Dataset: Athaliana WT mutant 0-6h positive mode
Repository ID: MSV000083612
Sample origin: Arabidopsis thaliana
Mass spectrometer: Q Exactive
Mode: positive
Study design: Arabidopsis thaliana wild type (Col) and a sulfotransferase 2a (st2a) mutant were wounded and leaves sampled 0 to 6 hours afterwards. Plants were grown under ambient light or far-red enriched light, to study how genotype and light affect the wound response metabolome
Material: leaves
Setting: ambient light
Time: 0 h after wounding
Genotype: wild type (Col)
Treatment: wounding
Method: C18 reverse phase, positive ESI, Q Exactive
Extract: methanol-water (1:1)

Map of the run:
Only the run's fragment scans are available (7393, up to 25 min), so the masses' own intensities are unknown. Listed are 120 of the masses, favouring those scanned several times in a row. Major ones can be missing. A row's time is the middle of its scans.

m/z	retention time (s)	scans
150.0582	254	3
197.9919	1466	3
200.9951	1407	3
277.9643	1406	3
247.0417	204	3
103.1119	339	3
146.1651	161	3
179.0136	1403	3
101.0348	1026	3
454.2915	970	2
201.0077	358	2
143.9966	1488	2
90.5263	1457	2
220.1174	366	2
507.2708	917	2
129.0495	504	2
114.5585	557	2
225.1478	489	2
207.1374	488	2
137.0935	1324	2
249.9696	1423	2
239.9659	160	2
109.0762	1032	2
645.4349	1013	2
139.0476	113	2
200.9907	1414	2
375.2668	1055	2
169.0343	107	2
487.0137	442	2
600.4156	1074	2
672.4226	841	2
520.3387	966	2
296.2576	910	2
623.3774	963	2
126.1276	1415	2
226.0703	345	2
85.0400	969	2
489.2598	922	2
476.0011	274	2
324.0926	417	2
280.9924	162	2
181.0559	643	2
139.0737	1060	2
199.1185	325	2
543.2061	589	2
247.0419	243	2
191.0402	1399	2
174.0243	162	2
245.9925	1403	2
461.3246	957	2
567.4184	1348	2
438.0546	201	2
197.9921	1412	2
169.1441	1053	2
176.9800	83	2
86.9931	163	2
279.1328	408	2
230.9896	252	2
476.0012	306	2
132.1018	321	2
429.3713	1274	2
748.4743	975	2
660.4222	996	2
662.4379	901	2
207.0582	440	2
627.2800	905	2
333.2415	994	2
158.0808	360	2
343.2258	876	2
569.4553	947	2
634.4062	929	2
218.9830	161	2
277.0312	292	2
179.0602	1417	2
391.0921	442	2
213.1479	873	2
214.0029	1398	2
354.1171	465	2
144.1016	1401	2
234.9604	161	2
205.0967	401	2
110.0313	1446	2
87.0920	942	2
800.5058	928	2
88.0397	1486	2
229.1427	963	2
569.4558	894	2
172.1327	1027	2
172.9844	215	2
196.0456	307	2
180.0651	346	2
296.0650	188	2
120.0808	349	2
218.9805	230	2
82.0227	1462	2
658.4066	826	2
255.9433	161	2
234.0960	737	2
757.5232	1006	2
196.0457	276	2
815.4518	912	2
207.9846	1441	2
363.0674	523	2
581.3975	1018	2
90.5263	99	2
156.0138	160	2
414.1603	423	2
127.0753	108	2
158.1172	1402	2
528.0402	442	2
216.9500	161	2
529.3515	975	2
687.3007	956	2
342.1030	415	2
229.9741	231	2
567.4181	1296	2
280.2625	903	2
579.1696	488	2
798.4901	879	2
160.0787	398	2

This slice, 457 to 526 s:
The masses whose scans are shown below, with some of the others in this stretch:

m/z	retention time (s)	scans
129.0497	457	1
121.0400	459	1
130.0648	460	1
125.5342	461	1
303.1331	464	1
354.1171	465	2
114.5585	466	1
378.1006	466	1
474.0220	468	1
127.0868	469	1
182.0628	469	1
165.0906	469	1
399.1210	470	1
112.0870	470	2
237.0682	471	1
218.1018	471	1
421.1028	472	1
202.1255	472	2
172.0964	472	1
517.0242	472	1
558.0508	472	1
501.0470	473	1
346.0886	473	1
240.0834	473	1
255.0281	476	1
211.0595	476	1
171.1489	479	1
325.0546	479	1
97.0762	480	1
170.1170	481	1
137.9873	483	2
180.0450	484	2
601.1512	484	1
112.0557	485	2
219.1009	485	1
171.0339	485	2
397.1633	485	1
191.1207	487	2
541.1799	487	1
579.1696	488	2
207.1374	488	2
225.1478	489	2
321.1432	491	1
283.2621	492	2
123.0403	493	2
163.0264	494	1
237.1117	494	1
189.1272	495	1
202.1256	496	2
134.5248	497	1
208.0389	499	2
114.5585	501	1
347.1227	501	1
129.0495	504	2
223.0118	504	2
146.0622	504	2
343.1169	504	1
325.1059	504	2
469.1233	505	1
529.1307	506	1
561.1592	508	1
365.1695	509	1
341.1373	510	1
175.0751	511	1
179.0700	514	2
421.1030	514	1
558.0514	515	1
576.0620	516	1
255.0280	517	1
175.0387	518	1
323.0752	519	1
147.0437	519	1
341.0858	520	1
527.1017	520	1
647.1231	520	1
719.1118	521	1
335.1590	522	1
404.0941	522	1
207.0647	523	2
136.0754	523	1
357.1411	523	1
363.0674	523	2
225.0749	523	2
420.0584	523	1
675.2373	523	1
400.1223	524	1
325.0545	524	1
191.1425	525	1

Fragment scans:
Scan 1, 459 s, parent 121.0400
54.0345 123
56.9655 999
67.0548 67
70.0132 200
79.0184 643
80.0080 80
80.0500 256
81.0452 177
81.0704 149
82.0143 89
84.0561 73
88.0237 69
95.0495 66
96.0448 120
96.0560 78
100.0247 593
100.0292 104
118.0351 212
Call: Fragments with one fitting formula: 81.0452 C4H5N2+, 79.0184 C5H3O+, 54.0345 C3H4N+.

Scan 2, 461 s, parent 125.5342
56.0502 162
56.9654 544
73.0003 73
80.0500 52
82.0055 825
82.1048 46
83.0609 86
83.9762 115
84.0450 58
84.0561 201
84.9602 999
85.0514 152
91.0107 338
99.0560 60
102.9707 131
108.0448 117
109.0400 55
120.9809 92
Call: Unassigned.

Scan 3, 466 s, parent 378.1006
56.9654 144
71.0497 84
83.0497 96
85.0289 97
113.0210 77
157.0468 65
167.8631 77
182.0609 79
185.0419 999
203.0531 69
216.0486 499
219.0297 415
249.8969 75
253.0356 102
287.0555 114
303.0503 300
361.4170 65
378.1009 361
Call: Neutral losses: C6H10O5 to 216.0486. Peaks explained: 253.0356 C12H13O2S2+, 85.0289 C4H5O2+, 83.0497 C5H7O+, 71.0497 C4H7O+. Tentatively 5-Methylthiopentyldesulfoglucosinolate, CSCCCCCC(=NO)SC1OC(CO)C(O)C(O)C1O or a related isomer (C13H25NO6S2, [M+Na]+).
Chance of each structure for C13H25NO6S2 [M+Na]+:
  5-Methylthiopentyldesulfoglucosinolate, CSCCCCCC(=NO)SC1OC(CO)C(O)C(O)C1O (0.28)
  not listed (0.72)

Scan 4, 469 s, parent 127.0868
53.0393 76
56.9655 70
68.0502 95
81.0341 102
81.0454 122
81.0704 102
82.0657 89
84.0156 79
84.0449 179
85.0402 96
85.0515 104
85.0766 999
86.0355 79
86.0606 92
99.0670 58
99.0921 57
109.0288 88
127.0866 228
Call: Neutral losses: C2H2O to 85.0766, C2H6O to 81.0454. Fragment formulas: 85.0766 C4H9N2+, 84.0449 C4H6NO+, 81.0454 C4H5N2+, 81.0341 C5H5O+. C6H11N2O+; most likely C6H10N2O as [M+H]+. No structure assigned.

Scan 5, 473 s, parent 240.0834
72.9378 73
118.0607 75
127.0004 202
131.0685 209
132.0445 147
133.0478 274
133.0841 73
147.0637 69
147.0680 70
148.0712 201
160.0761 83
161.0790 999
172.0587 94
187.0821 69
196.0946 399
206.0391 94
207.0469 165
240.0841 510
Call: Neutral losses: CO2 to 196.0946. The ion is C9H15NNaO5+. This ion alone may not settle the call.

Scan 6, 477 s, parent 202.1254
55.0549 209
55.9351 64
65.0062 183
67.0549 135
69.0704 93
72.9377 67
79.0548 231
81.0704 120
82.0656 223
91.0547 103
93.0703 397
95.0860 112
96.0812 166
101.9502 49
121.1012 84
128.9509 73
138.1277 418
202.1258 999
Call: Fragment formulas: 138.1277 C9H16N+, 93.0703 C7H9+, 82.0656 C5H8N+, 79.0548 C6H7+, 65.0062 CH5OS+, 55.0549 C4H7+. [M+H]+ of C10H19NOS; best candidate, uncertain: 9-methanesulfinylnonanenitrile, C[S+]([O-])CCCCCCCCC#N.
Chance of each structure for C10H19NOS [M+H]+:
  9-methanesulfinylnonanenitrile, C[S+]([O-])CCCCCCCCC#N (0.66)
  not listed (0.34)

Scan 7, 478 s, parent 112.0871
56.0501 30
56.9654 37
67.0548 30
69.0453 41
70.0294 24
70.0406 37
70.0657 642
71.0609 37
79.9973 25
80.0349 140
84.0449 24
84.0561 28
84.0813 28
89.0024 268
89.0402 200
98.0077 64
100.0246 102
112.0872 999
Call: Tentative composition C5H10N3+. This spectrum alone may not be enough to confirm it.

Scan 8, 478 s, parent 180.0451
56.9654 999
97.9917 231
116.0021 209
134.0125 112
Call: Reads as calcium adduct ion (CaC6H10N3O+).

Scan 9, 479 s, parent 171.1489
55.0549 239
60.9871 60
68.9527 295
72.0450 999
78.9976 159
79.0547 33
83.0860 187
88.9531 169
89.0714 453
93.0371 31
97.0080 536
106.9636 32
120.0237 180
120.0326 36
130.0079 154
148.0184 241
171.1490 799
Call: Fragments: 89.0714 C3H9N2O+, 83.0860 C6H11+, 72.0450 C3H6NO+, 55.0549 C4H7+. [M+H]+ of C9H18N2O; best candidate, uncertain: 3-Cyclohexyl-1,1-dimethylurea, CN(C)C(=O)NC1CCCCC1.
Chance of each structure for C9H18N2O [M+H]+:
  3-Cyclohexyl-1,1-dimethylurea, CN(C)C(=O)NC1CCCCC1 (0.51)
  not listed (0.49)

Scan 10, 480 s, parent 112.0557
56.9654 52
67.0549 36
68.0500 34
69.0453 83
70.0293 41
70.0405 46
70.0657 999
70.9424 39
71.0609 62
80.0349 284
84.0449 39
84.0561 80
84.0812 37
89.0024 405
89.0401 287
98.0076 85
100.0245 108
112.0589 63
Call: Unassigned.

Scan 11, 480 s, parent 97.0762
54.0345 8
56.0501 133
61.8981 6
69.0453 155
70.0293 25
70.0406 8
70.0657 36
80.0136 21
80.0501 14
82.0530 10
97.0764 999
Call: Neutral losses: HCN to 70.0657, C2H4 to 69.0453. The ion is C5H9N2+. A better scan would help confirm this.

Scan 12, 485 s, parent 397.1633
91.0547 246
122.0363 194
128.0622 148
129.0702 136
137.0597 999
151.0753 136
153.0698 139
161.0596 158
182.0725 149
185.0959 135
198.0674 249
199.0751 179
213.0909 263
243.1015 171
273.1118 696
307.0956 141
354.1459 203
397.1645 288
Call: Assigned ions: 213.0909 C14H13O2+, 137.0597 C8H9O2+. Tentative composition C23H25O6+.

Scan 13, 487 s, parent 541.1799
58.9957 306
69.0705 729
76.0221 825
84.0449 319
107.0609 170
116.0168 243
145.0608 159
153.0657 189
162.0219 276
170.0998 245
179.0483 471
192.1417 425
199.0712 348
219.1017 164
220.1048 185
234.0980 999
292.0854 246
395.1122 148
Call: Fragment formulas: 192.1417 C9H22NOS+, 76.0221 C2H6NS+, 69.0705 C5H9+. C20H37N4O7S3+; most likely C20H36N4O7S3 as [M+H]+. No structure assigned.

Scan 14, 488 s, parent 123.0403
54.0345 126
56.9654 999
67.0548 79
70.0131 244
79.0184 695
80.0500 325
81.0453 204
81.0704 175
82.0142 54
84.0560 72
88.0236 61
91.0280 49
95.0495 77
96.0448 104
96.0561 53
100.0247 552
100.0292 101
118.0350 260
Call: Fragments with one fitting formula: 84.0560 C3H6N3+, 67.0548 C5H7+, 54.0345 C3H4N+.

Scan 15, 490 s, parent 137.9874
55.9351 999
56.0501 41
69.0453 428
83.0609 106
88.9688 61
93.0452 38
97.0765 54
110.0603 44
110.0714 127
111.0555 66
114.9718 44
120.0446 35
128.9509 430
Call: Reads as inorganic or metal-containing ion.

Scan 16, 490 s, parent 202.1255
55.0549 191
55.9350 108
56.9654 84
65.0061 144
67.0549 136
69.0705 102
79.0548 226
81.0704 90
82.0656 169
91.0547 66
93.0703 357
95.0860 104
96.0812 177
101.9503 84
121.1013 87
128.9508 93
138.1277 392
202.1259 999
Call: [M+H]+ of C10H19NOS; best candidate, uncertain: 9-methanesulfinylnonanenitrile, C[S+]([O-])CCCCCCCCC#N. Class: Sulfoxides.
Chance of each structure for C10H19NOS [M+H]+:
  9-methanesulfinylnonanenitrile, C[S+]([O-])CCCCCCCCC#N (0.66)
  not listed (0.34)

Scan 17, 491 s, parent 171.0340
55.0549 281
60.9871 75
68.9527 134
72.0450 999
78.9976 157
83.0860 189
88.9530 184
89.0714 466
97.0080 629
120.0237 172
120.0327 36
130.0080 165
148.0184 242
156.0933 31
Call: Fragments with one fitting formula: 55.0549 C4H7+.

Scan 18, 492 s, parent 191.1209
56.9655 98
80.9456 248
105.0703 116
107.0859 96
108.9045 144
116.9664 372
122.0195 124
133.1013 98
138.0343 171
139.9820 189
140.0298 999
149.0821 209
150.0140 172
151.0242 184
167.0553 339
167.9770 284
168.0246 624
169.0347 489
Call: Unknown.

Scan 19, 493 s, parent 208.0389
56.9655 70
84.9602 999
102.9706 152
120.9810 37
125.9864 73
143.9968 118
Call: Reads as inorganic or metal-containing ion.

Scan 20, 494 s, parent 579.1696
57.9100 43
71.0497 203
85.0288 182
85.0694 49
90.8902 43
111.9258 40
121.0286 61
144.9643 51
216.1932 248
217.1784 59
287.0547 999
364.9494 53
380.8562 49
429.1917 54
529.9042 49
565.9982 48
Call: The ion is C27H31O14+. A better scan would help confirm this.

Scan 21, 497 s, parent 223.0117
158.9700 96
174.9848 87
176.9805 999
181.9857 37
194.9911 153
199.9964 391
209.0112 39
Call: Reads as metal adduct ion.

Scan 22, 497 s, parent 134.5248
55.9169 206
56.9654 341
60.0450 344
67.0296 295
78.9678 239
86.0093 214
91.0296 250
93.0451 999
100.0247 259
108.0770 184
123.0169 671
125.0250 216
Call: No confident match or formula.

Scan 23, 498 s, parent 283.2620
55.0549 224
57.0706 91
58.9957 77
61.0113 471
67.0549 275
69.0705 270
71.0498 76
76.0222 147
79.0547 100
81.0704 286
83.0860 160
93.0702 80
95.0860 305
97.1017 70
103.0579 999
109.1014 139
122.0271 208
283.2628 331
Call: The ion is C18H35O2+.

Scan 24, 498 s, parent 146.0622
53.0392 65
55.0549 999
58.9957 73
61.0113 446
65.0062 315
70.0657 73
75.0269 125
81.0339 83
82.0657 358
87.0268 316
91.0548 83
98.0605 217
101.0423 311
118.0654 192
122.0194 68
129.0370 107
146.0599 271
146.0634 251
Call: Neutral losses: NH3 to 129.0370, CH3NO to 101.0423, CH4S to 98.0605. Assigned ions: 87.0268 C4H7S+, 82.0657 C5H8N+, 61.0113 C2H5S+, 55.0549 C4H7+. C6H12NOS+; most likely C6H11NOS as [M+H]+. No structure assigned.

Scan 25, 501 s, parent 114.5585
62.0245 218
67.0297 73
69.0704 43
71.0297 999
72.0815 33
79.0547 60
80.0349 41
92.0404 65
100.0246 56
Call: Unknown.

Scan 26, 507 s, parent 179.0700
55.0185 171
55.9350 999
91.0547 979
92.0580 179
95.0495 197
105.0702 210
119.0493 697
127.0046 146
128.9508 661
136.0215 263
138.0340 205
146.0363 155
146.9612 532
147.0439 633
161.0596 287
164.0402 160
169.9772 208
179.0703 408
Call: Neutral losses: H2O to 161.0596, CH4O to 147.0439, C2H4O2 to 119.0493, C2H2O3 to 105.0702. Fragments with one fitting formula: 105.0702 C8H9+, 95.0495 C6H7O+, 91.0547 C7H7+, 55.0185 C3H3O+. Possible markers: 91.0547 (benzyl or tropylium).

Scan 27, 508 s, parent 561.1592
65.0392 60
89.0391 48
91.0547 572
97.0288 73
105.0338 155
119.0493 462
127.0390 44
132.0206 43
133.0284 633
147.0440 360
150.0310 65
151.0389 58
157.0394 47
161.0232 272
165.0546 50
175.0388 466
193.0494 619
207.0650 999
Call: Fragment formulas: 207.0650 C11H11O4+, 193.0494 C10H9O4+, 133.0284 C8H5O2+, 91.0547 C7H7+. The ion is C27H29O13+.

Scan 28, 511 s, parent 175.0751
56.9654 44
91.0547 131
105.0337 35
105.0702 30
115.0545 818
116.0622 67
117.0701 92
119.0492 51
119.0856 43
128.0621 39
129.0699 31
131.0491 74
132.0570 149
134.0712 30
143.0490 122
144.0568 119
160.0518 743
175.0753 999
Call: Fragments: 143.0490 C10H7O+, 131.0491 C9H7O+, 119.0492 C8H7O+, 117.0701 C9H9+, 115.0545 C9H7+, 91.0547 C7H7+. The ion is C11H11O2+.

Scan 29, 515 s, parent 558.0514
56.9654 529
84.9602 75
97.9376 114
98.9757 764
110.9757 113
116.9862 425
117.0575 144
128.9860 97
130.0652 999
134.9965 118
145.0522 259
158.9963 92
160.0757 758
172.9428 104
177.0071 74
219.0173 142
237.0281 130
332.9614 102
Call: Fragments with one fitting formula: 130.0652 C9H8N+. Possible markers: 130.0652 (indole methylene).

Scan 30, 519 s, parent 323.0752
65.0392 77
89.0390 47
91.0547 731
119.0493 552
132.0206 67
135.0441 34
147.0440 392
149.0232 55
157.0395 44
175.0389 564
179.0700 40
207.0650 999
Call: Neutral losses: C6H8O6 to 147.0440. Fragments: 207.0650 C11H11O4+, 91.0547 C7H7+. C15H15O8+; most likely C15H14O8 as [M+H]+. No structure assigned. Class: Cinnamic acids and derivatives.

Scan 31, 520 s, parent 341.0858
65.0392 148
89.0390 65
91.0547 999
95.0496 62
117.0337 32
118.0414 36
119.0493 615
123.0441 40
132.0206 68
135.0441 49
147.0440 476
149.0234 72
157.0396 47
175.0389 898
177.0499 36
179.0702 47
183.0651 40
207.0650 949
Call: Diagnostic: 147.0440 coumaroyl acylium, 91.0547 benzyl/tropylium. Level 2: Sinapoyl malate | C15H16O9 | [M+H]+ | COc1cc(C=CC(=O)OC(CC(=O)O)C(=O)O)cc(OC)c1O

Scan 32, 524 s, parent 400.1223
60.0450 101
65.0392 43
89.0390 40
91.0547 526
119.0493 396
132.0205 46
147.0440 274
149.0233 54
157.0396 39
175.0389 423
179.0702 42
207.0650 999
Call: Peaks explained: 207.0650 C11H11O4+, 175.0389 C10H7O3+, 147.0440 C9H7O2+, 119.0493 C8H7O+, 91.0547 C7H7+, 60.0450 C2H6NO+. C17H22NO10+; most likely C17H21NO10 as [M+H]+. No structure assigned.

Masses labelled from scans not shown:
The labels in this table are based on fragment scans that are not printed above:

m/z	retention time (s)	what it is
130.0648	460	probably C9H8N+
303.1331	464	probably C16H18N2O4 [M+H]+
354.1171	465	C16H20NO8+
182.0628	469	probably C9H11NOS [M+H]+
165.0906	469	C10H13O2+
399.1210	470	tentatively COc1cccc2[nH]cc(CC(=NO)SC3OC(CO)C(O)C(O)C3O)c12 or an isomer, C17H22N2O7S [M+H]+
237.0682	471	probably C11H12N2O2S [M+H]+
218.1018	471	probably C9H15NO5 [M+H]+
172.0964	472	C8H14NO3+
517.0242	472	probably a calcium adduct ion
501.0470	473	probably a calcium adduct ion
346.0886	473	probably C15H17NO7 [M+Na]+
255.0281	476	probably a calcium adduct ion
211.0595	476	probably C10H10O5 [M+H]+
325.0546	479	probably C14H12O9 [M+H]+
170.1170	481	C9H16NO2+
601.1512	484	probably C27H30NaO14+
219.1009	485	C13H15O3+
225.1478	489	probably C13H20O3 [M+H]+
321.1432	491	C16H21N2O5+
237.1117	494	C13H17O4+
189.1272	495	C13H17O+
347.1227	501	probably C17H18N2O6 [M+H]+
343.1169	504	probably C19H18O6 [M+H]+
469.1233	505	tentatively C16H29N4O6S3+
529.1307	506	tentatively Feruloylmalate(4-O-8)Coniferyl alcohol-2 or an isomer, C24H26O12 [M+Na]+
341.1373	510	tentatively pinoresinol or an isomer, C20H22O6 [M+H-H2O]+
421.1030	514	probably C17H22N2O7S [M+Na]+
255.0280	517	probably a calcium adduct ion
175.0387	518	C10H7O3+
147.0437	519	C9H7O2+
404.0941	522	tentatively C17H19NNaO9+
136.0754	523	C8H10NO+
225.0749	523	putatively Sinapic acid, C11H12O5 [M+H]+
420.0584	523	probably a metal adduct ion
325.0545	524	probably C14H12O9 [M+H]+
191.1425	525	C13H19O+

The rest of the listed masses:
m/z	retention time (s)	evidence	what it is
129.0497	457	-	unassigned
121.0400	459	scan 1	unassigned
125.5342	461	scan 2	unassigned
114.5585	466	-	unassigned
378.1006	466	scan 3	tentatively 5-Methylthiopentyldesulfoglucosinolate or an isomer, C13H25NO6S2 [M+Na]+
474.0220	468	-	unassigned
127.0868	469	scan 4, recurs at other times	probably C6H10N2O [M+H]+ (perhaps background, or a peak's tail)
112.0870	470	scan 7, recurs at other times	tentatively C5H10N3+ (perhaps background, or a peak's tail)
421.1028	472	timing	probably [M+Na]+ of the molecule that gives 399.1210 (C17H22N2O7S)
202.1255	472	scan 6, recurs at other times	tentatively 9-methanesulfinylnonanenitrile, C10H19NOS [M+H]+ (perhaps background, or a peak's tail)
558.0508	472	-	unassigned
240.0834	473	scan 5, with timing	probably [M+Na]+ of the molecule that gives 218.1018 (C9H15NO5)
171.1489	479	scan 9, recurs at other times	tentatively 3-Cyclohexyl-1,1-dimethylurea, C9H18N2O [M+H]+ (perhaps background, or a peak's tail)
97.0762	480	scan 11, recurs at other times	probably C5H9N2+ (perhaps background, or a peak's tail)
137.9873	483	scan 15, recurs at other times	probably an inorganic or metal-containing ion (perhaps background, or a peak's tail)
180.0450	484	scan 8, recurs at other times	probably a calcium adduct ion (perhaps background, or a peak's tail)
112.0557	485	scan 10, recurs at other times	unassigned (perhaps background, or a peak's tail)
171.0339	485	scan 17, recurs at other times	unassigned (perhaps background, or a peak's tail)
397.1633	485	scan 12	tentatively C23H25O6+
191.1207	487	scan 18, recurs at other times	unassigned (perhaps background, or a peak's tail)
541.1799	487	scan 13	probably C20H36N4O7S3 [M+H]+
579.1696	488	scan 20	probably C27H31O14+
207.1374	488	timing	probably [M+H-H2O]+ of the molecule that gives 225.1478 (C13H20O3)
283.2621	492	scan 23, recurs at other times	probably C18H35O2+ (perhaps background, or a peak's tail)
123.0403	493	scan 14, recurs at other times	unassigned (perhaps background, or a peak's tail)
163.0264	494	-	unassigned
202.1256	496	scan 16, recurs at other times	tentatively 9-methanesulfinylnonanenitrile, C10H19NOS [M+H]+ (perhaps background, or a peak's tail)
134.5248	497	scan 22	unassigned
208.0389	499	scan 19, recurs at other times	probably an inorganic or metal-containing ion (perhaps background, or a peak's tail)
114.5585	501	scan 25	unassigned
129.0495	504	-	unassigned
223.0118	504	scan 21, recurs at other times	probably a metal adduct ion (perhaps background, or a peak's tail)
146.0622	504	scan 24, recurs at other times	probably C6H11NOS [M+H]+ (perhaps background, or a peak's tail)
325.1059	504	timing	probably [M+H-H2O]+ of the molecule that gives 343.1169 (C19H18O6)
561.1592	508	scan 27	C27H29O13+
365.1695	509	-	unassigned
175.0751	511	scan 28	C11H11O2+
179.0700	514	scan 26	unassigned
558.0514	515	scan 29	unassigned
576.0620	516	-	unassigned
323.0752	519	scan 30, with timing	probably [M+H-H2O]+ of the molecule that gives 341.0858 (putatively Sinapoyl malate)
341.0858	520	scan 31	putatively Sinapoyl malate, C15H16O9 [M+H]+
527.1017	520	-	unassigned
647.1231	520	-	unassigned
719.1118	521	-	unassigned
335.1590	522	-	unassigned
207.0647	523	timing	probably [M+H-H2O]+ of the molecule that gives 225.0749 (putatively Sinapic acid)
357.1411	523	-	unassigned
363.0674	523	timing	probably [M+Na]+ of the molecule that gives 341.0858 (putatively Sinapoyl malate)
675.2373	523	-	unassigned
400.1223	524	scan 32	probably C17H21NO10 [M+H]+

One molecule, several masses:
- At 470 s, 2 masses probably come from one molecule, tentatively COc1cccc2[nH]cc(CC(=NO)SC3OC(CO)C(O)C(O)C3O)c12 or an isomer (C17H22N2O7S): 399.1210 [M+H]+ and 421.1028 [M+Na]+.
- At 471 s, 2 masses probably come from one molecule, C9H15NO5: 218.1018 [M+H]+ and 240.0834 [M+Na]+.
- At 489 s, 2 masses probably come from one molecule, C13H20O3: 225.1478 [M+H]+ and 207.1374 [M+H-H2O]+.
- At 504 s, 2 masses probably come from one molecule, C19H18O6: 343.1169 [M+H]+ and 325.1059 [M+H-H2O]+.
- At 520 s, 3 masses probably come from one molecule, putatively Sinapoyl malate (C15H16O9): 341.0858 [M+H]+, 363.0674 [M+Na]+ and 323.0752 [M+H-H2O]+.
- At 523 s, 2 masses probably come from one molecule, putatively Sinapic acid (C11H12O5): 225.0749 [M+H]+ and 207.0647 [M+H-H2O]+.